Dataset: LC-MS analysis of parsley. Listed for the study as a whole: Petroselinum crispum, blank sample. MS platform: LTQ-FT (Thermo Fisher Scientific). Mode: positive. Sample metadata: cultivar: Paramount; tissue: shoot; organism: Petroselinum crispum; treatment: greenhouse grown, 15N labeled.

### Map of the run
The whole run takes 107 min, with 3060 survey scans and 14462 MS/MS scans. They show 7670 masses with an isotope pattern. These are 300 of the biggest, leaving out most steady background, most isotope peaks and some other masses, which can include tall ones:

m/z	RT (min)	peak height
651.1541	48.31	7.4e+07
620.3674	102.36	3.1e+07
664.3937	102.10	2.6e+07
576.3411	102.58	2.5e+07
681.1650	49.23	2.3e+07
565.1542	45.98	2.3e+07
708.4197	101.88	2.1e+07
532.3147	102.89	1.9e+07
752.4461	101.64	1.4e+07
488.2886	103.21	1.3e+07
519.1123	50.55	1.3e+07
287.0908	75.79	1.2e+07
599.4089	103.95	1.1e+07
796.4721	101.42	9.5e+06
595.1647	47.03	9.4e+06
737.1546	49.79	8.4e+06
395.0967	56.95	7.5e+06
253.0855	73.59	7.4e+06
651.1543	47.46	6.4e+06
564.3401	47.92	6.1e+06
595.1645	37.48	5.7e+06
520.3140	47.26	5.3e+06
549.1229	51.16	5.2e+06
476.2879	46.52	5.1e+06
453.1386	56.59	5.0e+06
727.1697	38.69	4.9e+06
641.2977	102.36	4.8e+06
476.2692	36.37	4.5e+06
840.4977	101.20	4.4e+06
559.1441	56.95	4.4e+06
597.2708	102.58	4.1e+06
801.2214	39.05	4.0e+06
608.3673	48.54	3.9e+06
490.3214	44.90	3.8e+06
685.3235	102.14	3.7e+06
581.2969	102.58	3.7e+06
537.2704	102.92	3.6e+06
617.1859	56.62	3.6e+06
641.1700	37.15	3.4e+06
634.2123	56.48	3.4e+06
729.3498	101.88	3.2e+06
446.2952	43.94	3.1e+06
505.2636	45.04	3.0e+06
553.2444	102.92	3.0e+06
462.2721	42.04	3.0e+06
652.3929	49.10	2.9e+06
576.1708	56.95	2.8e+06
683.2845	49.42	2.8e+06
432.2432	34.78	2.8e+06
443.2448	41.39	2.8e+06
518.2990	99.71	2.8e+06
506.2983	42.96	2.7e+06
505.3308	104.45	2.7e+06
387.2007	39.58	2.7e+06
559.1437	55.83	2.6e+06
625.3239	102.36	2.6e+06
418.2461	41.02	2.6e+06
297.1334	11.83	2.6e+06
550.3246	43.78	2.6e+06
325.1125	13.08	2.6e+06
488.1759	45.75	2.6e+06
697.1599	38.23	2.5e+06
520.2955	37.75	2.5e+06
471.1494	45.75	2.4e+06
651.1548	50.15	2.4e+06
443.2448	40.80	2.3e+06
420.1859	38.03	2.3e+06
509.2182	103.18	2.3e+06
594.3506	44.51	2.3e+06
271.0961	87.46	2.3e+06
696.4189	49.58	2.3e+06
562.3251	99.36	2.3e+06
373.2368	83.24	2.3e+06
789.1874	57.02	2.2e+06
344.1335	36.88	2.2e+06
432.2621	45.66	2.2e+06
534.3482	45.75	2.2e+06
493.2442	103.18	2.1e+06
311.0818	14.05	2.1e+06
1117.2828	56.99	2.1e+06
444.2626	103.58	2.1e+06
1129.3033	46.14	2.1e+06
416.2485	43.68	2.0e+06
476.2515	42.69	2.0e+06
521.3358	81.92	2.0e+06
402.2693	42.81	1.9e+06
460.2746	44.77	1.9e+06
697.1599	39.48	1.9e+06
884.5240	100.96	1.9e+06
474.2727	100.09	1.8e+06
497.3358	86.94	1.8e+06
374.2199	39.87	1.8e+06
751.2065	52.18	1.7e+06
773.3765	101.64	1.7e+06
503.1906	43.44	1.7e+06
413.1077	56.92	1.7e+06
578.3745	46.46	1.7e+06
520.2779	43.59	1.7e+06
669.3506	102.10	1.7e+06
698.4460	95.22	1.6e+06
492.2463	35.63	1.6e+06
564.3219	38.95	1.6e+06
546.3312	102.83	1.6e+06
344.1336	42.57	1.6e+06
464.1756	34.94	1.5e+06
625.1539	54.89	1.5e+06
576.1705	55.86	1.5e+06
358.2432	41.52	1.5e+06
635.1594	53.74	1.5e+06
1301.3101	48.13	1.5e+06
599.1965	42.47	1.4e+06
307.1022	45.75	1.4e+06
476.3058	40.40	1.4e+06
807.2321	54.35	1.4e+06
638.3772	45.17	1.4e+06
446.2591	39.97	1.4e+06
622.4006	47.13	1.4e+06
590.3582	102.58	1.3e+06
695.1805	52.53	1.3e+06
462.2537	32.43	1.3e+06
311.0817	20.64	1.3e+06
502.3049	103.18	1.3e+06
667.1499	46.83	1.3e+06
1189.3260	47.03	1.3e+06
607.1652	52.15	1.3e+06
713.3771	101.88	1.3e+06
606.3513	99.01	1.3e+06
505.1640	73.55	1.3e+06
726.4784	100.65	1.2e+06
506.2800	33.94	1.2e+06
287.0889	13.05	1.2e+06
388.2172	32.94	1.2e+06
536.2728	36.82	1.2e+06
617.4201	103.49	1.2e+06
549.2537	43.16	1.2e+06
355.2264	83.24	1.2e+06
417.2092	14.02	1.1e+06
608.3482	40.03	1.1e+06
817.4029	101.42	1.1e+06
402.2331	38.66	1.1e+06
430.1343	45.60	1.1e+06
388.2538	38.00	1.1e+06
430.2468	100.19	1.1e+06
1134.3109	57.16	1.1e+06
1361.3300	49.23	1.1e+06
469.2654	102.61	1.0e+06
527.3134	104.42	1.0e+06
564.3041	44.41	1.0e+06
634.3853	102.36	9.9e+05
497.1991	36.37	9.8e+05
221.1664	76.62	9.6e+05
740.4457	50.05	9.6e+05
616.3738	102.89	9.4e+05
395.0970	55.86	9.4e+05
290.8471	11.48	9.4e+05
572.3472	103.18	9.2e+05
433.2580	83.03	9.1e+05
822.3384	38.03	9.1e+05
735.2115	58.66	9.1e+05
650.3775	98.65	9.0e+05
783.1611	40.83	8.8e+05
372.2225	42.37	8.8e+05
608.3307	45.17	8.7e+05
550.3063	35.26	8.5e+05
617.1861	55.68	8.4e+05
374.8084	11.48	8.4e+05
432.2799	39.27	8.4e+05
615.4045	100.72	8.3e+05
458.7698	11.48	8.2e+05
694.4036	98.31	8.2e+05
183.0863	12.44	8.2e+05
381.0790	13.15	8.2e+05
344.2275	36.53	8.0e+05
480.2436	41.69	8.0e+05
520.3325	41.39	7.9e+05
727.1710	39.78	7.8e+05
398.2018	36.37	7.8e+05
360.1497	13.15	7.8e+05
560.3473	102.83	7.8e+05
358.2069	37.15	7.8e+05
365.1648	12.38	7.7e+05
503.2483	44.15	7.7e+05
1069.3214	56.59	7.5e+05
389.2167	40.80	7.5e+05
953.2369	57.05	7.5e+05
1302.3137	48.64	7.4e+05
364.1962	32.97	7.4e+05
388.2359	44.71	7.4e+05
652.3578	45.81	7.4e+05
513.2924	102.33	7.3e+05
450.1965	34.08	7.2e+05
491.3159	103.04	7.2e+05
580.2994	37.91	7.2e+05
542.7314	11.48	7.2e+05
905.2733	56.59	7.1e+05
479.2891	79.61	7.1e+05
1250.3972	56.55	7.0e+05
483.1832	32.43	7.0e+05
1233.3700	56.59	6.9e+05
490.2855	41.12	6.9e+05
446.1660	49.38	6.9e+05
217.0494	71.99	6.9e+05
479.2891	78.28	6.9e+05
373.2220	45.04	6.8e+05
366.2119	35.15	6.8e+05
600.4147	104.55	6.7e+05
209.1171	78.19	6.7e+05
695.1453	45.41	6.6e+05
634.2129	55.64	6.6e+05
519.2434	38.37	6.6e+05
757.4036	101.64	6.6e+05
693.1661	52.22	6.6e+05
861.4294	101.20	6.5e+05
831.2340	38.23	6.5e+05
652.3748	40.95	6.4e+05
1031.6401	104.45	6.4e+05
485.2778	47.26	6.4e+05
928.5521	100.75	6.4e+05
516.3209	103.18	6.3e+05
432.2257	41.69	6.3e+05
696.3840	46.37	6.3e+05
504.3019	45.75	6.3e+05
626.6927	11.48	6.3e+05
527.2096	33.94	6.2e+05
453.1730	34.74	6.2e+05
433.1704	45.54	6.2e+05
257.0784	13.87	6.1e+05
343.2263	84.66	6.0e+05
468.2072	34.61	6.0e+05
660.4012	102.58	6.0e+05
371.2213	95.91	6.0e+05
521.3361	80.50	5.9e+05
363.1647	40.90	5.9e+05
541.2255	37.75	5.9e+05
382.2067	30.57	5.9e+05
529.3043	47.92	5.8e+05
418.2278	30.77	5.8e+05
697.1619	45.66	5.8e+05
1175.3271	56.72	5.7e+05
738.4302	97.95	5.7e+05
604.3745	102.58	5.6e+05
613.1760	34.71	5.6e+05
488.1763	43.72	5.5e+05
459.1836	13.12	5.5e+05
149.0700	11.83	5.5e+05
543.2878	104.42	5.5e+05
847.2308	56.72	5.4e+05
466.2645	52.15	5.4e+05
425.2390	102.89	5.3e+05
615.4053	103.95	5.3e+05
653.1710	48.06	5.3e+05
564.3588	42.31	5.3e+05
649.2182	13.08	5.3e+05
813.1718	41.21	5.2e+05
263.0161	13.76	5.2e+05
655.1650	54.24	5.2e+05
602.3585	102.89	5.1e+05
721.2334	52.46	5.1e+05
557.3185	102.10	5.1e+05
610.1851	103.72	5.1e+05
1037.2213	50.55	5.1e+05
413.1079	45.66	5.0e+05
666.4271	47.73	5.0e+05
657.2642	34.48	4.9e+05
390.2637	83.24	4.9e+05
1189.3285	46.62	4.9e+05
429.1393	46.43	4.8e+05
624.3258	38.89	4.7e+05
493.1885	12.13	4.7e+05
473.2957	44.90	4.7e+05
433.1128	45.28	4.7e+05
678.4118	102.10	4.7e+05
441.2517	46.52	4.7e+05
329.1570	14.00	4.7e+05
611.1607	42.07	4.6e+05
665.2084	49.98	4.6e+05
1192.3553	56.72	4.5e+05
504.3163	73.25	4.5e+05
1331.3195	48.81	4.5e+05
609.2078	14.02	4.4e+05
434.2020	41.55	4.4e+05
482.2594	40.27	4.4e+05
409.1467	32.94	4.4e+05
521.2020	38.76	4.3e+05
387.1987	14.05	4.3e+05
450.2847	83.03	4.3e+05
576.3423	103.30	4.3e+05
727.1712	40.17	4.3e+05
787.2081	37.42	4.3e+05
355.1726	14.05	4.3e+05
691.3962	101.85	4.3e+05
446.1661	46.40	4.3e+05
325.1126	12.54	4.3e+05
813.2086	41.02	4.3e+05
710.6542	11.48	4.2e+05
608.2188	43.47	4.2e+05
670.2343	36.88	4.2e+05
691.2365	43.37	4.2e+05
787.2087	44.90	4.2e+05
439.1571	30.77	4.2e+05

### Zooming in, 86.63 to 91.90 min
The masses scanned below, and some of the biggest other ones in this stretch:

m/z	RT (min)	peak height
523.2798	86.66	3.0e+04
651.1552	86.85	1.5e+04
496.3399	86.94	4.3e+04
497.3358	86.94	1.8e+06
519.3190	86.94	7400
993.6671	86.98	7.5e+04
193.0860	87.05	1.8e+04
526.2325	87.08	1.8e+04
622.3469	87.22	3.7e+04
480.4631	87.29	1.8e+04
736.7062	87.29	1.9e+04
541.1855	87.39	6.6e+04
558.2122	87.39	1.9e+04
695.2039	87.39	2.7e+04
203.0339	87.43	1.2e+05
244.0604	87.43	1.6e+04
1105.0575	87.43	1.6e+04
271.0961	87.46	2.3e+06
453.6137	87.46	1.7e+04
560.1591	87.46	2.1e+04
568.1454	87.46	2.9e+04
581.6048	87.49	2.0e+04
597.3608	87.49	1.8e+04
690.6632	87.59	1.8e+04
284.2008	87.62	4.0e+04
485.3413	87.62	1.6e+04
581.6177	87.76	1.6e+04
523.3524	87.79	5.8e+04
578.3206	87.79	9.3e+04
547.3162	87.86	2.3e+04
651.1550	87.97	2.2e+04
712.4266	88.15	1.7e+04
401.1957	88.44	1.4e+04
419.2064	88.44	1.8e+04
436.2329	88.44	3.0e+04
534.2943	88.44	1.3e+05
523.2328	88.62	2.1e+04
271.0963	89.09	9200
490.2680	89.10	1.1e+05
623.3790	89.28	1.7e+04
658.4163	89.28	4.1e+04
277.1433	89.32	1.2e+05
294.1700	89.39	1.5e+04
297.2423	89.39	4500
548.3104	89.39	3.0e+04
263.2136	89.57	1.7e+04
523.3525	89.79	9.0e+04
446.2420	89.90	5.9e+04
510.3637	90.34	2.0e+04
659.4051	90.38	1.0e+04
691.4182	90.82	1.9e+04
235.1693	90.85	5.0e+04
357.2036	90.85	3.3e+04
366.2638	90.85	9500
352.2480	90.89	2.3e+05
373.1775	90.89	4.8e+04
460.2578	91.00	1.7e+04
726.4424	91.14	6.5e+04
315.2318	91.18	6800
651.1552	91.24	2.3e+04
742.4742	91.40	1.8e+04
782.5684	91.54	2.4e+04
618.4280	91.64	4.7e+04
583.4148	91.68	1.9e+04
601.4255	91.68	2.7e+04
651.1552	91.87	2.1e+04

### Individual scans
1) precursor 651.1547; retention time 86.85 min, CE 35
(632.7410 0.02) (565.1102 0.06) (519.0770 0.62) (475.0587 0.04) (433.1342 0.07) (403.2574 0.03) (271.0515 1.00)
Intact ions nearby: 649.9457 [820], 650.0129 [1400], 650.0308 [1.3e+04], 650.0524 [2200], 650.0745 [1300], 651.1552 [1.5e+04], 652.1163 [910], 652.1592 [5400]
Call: Formula candidates: C21H37N2O17P2+, score 0.14. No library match.

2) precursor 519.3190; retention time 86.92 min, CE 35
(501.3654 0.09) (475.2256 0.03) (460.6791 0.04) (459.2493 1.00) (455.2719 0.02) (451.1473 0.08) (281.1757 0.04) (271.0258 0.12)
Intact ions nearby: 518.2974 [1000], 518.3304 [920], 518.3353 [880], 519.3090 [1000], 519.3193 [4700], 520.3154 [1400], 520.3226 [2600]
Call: Formula candidates: C30H44N2NaO4+, score 0.26. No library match.

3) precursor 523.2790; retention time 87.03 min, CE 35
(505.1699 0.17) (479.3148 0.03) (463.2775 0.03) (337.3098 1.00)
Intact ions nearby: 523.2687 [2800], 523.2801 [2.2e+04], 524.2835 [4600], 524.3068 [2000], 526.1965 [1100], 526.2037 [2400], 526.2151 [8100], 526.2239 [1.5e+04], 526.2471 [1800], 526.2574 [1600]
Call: Formula candidates: C22H43N4O8S+, score 0.36. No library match.

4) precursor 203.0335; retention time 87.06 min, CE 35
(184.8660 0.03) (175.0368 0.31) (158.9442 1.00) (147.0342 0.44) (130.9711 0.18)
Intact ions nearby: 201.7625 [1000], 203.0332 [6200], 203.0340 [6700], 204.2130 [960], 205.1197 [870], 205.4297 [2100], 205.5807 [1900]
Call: Tentative composition C11H7O4+. This scan alone may not settle the call. Some main peaks are unassigned, so the spectrum may be mixed.

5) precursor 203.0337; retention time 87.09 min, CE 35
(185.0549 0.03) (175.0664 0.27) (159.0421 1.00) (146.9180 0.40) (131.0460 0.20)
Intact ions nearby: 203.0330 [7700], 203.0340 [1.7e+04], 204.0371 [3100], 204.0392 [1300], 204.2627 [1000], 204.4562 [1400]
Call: Tentative composition C11H7O4+.

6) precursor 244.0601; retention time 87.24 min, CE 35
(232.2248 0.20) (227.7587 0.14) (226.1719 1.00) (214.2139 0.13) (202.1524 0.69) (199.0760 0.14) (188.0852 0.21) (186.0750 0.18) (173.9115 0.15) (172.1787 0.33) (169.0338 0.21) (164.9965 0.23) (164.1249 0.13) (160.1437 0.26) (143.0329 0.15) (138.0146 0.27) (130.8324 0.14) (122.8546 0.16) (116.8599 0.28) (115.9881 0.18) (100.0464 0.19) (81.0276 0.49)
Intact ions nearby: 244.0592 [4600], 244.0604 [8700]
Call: Tentative composition C13H10NO4+. Another ion of the same compound would help confirm this. Some main peaks are unassigned, so the spectrum may be mixed.

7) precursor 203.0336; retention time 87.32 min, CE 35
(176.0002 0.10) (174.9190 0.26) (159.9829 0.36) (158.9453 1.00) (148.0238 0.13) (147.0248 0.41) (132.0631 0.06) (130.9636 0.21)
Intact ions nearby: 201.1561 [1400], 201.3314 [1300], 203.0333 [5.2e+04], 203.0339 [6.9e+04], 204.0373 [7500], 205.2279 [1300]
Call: Likely inorganic or metal-containing ion. (p = 0.65)

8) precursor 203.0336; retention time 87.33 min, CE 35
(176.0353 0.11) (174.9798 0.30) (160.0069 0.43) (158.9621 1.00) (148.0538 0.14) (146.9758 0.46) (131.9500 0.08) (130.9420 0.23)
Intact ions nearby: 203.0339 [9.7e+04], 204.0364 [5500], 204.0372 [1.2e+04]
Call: Tentative composition C11H7O4+. This scan alone may not settle the call. Some main peaks are unassigned, so the spectrum may be mixed.

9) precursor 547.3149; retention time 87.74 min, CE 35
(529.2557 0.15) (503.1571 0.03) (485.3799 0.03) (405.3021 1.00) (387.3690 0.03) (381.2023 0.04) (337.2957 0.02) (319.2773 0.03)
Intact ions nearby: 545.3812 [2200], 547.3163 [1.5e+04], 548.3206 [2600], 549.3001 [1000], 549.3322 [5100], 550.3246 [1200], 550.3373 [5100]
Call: Formula candidates: C25H47N4O7S+, score 0.35. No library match.

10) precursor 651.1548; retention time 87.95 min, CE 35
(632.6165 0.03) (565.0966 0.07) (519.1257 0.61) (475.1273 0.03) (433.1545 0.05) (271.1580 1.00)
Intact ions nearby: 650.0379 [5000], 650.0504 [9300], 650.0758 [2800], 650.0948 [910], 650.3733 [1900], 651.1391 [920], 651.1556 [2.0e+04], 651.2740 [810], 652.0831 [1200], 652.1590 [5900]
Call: Formula candidates: C23H32N4O16P+, score 0.11. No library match.

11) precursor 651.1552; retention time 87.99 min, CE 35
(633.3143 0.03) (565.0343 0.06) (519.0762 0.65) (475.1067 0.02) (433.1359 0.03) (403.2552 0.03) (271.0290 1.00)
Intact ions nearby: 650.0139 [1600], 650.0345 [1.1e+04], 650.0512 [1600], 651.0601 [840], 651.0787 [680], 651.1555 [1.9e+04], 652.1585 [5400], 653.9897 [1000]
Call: Level 4: C29H30O17 | [M+H]+.
Annotated peaks:
  271.0290 C7H11O11+
  519.0762 C23H19O14+

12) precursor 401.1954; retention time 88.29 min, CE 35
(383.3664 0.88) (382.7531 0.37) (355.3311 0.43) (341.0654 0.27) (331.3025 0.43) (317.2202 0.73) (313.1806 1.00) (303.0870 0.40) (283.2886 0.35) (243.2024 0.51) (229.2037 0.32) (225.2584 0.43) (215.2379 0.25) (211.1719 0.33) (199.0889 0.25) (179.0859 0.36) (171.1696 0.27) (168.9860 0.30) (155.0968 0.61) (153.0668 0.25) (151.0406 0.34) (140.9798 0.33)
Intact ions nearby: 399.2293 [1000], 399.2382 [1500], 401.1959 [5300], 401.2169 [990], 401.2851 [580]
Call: Tentative composition C23H29O6+. Some main peaks are unassigned, so the spectrum may be mixed.

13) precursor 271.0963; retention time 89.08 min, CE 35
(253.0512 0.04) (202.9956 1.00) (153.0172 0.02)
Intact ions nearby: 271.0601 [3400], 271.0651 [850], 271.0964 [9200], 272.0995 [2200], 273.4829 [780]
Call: The ion is C16H15O4+. This scan alone may not settle the call. Some main peaks are unassigned, so the spectrum may be mixed.

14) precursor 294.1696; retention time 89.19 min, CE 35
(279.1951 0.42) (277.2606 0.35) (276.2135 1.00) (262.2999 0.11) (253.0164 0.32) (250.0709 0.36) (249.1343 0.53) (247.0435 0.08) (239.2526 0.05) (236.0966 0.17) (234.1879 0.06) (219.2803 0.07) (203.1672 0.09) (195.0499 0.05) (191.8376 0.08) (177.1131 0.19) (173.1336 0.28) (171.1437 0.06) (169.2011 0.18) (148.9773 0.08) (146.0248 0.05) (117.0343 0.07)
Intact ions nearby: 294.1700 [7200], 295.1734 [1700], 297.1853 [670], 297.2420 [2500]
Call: The ion is C16H24NO4+. This scan alone may not settle the call. Some main peaks are unassigned, so the spectrum may be mixed.

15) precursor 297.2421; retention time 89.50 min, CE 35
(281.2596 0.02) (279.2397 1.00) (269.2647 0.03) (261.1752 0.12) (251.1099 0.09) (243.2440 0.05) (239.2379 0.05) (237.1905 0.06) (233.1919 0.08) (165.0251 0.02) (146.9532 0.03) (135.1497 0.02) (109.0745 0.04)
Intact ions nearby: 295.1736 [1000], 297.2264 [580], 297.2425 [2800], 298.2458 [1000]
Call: Tentative composition C18H33O3+. This scan alone may not settle the call. Some main peaks are unassigned, so the spectrum may be mixed.

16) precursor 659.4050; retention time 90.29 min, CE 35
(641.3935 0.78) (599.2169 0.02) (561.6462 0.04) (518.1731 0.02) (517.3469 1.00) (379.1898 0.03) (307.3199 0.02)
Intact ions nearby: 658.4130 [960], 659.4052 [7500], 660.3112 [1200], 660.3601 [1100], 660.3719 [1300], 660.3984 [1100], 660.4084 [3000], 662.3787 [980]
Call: Precursor loses H2O to 641.3935. Formula candidates: C40H55N2O6+, score 0.57. If right, neutral C40H54N2O6, [M+H]+. Under C40H55N2O6+: fragments: 641.3935 C40H53N2O5+, 517.3469 C38H45O+. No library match.

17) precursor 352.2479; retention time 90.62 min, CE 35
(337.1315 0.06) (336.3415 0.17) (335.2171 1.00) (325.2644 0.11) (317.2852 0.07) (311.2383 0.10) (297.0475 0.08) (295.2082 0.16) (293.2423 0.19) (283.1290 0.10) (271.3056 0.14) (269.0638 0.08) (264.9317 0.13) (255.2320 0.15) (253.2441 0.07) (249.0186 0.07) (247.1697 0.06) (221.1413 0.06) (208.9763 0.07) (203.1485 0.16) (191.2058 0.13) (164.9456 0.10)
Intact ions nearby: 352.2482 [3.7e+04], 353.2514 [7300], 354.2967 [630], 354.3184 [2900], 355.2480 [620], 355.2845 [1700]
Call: Tentative composition C20H34NO4+. Some main peaks are unassigned, so the spectrum may be mixed.

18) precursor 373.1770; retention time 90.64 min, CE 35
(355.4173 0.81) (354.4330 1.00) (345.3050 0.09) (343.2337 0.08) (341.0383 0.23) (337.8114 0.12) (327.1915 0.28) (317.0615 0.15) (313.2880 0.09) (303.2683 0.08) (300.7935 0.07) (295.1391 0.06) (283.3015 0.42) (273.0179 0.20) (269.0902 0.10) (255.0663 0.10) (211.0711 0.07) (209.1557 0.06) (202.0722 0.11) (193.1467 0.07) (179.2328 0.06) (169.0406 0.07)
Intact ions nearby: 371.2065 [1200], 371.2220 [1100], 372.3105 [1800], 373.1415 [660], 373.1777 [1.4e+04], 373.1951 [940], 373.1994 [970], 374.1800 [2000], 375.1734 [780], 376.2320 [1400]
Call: Appears at about the same time as scan 17, and the two masses fit one molecule, C20H30O4, as [M+NH4]+ there and [M+K]+ here. The ion is then C20H30KO4+.

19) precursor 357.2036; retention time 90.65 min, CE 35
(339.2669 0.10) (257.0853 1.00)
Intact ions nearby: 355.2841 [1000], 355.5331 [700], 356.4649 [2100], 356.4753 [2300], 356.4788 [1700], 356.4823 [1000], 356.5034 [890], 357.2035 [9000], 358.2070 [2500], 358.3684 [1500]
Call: Appears at about the same time as scan 17, and the two masses fit one molecule, C20H30O4, as [M+NH4]+ there and [M+Na]+ here. So this ion is probably C20H30NaO4+.

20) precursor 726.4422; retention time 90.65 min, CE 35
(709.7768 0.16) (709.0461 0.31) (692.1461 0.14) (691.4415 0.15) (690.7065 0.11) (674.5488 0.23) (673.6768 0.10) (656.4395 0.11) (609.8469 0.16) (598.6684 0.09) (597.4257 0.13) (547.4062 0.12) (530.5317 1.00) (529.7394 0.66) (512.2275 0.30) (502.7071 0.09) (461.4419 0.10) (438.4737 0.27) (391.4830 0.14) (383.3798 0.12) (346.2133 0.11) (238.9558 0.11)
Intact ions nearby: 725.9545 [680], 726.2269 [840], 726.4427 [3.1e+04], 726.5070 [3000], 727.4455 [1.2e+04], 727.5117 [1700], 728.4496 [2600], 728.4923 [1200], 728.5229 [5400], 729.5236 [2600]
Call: Tentative composition C38H64NO12+. Another ion of the same compound would help confirm this. Some main peaks are unassigned, so the spectrum may be mixed.

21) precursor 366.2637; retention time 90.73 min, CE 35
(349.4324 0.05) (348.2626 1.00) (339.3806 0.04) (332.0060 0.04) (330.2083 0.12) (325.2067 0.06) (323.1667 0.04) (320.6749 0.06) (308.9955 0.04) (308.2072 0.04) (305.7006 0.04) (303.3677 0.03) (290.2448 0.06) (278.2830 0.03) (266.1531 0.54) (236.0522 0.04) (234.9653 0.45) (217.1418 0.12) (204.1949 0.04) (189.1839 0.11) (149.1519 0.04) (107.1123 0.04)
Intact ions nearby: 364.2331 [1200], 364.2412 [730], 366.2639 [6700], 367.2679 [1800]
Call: Tentative composition C21H36NO4+. This scan alone may not settle the call. Some main peaks are unassigned, so the spectrum may be mixed.

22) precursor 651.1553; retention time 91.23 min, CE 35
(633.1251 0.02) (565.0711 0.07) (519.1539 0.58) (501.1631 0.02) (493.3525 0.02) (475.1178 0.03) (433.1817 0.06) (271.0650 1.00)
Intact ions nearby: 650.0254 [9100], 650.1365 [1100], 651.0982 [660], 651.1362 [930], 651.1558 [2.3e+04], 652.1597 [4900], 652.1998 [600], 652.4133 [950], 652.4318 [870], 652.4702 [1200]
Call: Tentative composition C27H32NaO17+. This scan alone may not settle the call. (p = 0.78).
Annotated peaks:
  271.0650 C8H15O10+

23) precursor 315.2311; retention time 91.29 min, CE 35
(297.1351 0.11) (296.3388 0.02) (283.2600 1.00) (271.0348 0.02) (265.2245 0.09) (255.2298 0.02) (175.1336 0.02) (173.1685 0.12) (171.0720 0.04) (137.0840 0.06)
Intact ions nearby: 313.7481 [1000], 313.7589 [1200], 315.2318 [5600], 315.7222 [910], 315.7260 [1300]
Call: Tentative composition C21H31O2+. This scan alone may not settle the call. Some main peaks are unassigned, so the spectrum may be mixed.

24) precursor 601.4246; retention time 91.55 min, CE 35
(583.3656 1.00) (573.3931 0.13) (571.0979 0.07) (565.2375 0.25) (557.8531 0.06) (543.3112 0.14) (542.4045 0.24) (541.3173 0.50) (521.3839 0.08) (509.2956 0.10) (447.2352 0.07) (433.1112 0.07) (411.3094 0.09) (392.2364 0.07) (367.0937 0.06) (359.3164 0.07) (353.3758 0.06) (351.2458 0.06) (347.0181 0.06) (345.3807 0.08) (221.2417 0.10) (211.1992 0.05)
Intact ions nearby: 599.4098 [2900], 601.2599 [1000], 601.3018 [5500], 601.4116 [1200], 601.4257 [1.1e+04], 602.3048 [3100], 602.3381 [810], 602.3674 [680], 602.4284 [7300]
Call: Tentative composition C40H57O4+. Some main peaks are unassigned, so the spectrum may be mixed.

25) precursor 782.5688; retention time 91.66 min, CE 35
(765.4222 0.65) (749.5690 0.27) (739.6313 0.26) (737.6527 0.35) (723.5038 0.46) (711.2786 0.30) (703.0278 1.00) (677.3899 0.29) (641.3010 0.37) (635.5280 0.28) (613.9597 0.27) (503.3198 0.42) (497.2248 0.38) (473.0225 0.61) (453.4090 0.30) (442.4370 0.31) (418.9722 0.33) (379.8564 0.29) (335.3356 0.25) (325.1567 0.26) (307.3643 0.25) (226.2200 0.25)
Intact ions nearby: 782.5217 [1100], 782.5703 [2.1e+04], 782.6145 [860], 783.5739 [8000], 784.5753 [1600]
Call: Tentative composition C44H81NO8P+. This scan alone may not settle the call. Some main peaks are unassigned, so the spectrum may be mixed.

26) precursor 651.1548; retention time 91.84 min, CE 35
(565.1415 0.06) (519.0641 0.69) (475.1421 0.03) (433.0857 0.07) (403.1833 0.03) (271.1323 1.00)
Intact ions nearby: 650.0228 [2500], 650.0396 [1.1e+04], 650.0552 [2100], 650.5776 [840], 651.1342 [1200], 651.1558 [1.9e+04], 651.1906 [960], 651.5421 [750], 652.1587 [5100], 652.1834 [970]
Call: Formula candidates: C23H32N4O16P+, score 0.12. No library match.

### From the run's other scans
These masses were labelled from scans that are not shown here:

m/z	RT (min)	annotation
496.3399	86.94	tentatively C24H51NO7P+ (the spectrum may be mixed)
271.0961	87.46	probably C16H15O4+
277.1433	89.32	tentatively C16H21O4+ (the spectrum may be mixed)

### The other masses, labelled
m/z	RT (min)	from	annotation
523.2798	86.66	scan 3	unknown
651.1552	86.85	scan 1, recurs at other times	unknown (perhaps background, or a peak's tail)
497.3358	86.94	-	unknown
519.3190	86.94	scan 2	unknown
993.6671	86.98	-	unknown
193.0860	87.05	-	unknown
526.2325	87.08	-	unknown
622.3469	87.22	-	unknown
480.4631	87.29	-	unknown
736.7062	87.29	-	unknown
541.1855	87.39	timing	probably [2M+H]+ of the molecule that gives 271.0961 (C16H14O4)
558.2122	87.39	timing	probably [2M+NH4]+ of the molecule that gives 271.0961 (C16H14O4)
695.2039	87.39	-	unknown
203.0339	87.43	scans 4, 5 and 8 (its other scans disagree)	tentatively C11H7O4+ (the spectrum may be mixed)
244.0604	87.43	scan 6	tentatively C13H10NO4+ (the spectrum may be mixed)
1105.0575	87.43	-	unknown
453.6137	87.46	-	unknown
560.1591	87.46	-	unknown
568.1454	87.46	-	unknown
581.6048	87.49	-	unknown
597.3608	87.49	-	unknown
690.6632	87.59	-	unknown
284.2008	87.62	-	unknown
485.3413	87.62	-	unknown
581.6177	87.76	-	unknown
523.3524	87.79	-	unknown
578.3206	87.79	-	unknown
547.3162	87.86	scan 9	unknown
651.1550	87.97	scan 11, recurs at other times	probably C29H30O17 [M+H]+ (perhaps background, or a peak's tail)
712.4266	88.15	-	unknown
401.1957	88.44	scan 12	tentatively C23H29O6+ (the spectrum may be mixed)
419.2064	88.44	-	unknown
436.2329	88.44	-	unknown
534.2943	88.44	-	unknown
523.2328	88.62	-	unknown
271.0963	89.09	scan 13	probably C16H15O4+ (the spectrum may be mixed)
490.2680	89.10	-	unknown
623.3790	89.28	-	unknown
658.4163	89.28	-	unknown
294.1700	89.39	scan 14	probably C16H24NO4+ (the spectrum may be mixed)
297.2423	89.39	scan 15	tentatively C18H33O3+ (the spectrum may be mixed)
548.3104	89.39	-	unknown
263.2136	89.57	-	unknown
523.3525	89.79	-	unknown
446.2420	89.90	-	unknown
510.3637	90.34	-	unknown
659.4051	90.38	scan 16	unknown
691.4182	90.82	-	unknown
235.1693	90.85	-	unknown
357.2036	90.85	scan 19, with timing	probably [M+Na]+ of the molecule that gives 352.2480 (tentatively C20H30O4)
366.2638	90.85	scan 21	tentatively C21H36NO4+ (the spectrum may be mixed)
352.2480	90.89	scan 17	tentatively C20H34NO4+ (the spectrum may be mixed), which with 357.2036 and 373.1775 fits [M+NH4]+ of C20H30O4
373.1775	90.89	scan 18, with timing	probably [M+K]+ of the molecule that gives 352.2480 (tentatively C20H30O4)
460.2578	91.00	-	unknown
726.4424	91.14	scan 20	tentatively C38H64NO12+ (the spectrum may be mixed)
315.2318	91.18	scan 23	tentatively C21H31O2+ (the spectrum may be mixed)
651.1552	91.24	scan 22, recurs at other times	tentatively C27H32NaO17+ (perhaps background, or a peak's tail)
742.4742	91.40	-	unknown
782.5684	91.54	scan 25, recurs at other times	tentatively C44H81NO8P+ (the spectrum may be mixed) (perhaps background, or a peak's tail)
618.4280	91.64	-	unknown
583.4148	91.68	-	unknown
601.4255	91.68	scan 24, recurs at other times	tentatively C40H57O4+ (the spectrum may be mixed) (perhaps background, or a peak's tail)
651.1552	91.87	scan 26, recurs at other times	unknown (perhaps background, or a peak's tail)

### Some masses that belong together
- At 87.46 min, 3 masses probably come from one molecule, C16H14O4: 271.0961 [M+H]+, 541.1855 [2M+H]+ and 558.2122 [2M+NH4]+.
- At 90.89 min, 3 masses probably come from one molecule, C20H30O4: 352.2480 [M+NH4]+, 357.2036 [M+Na]+ and 373.1775 [M+K]+.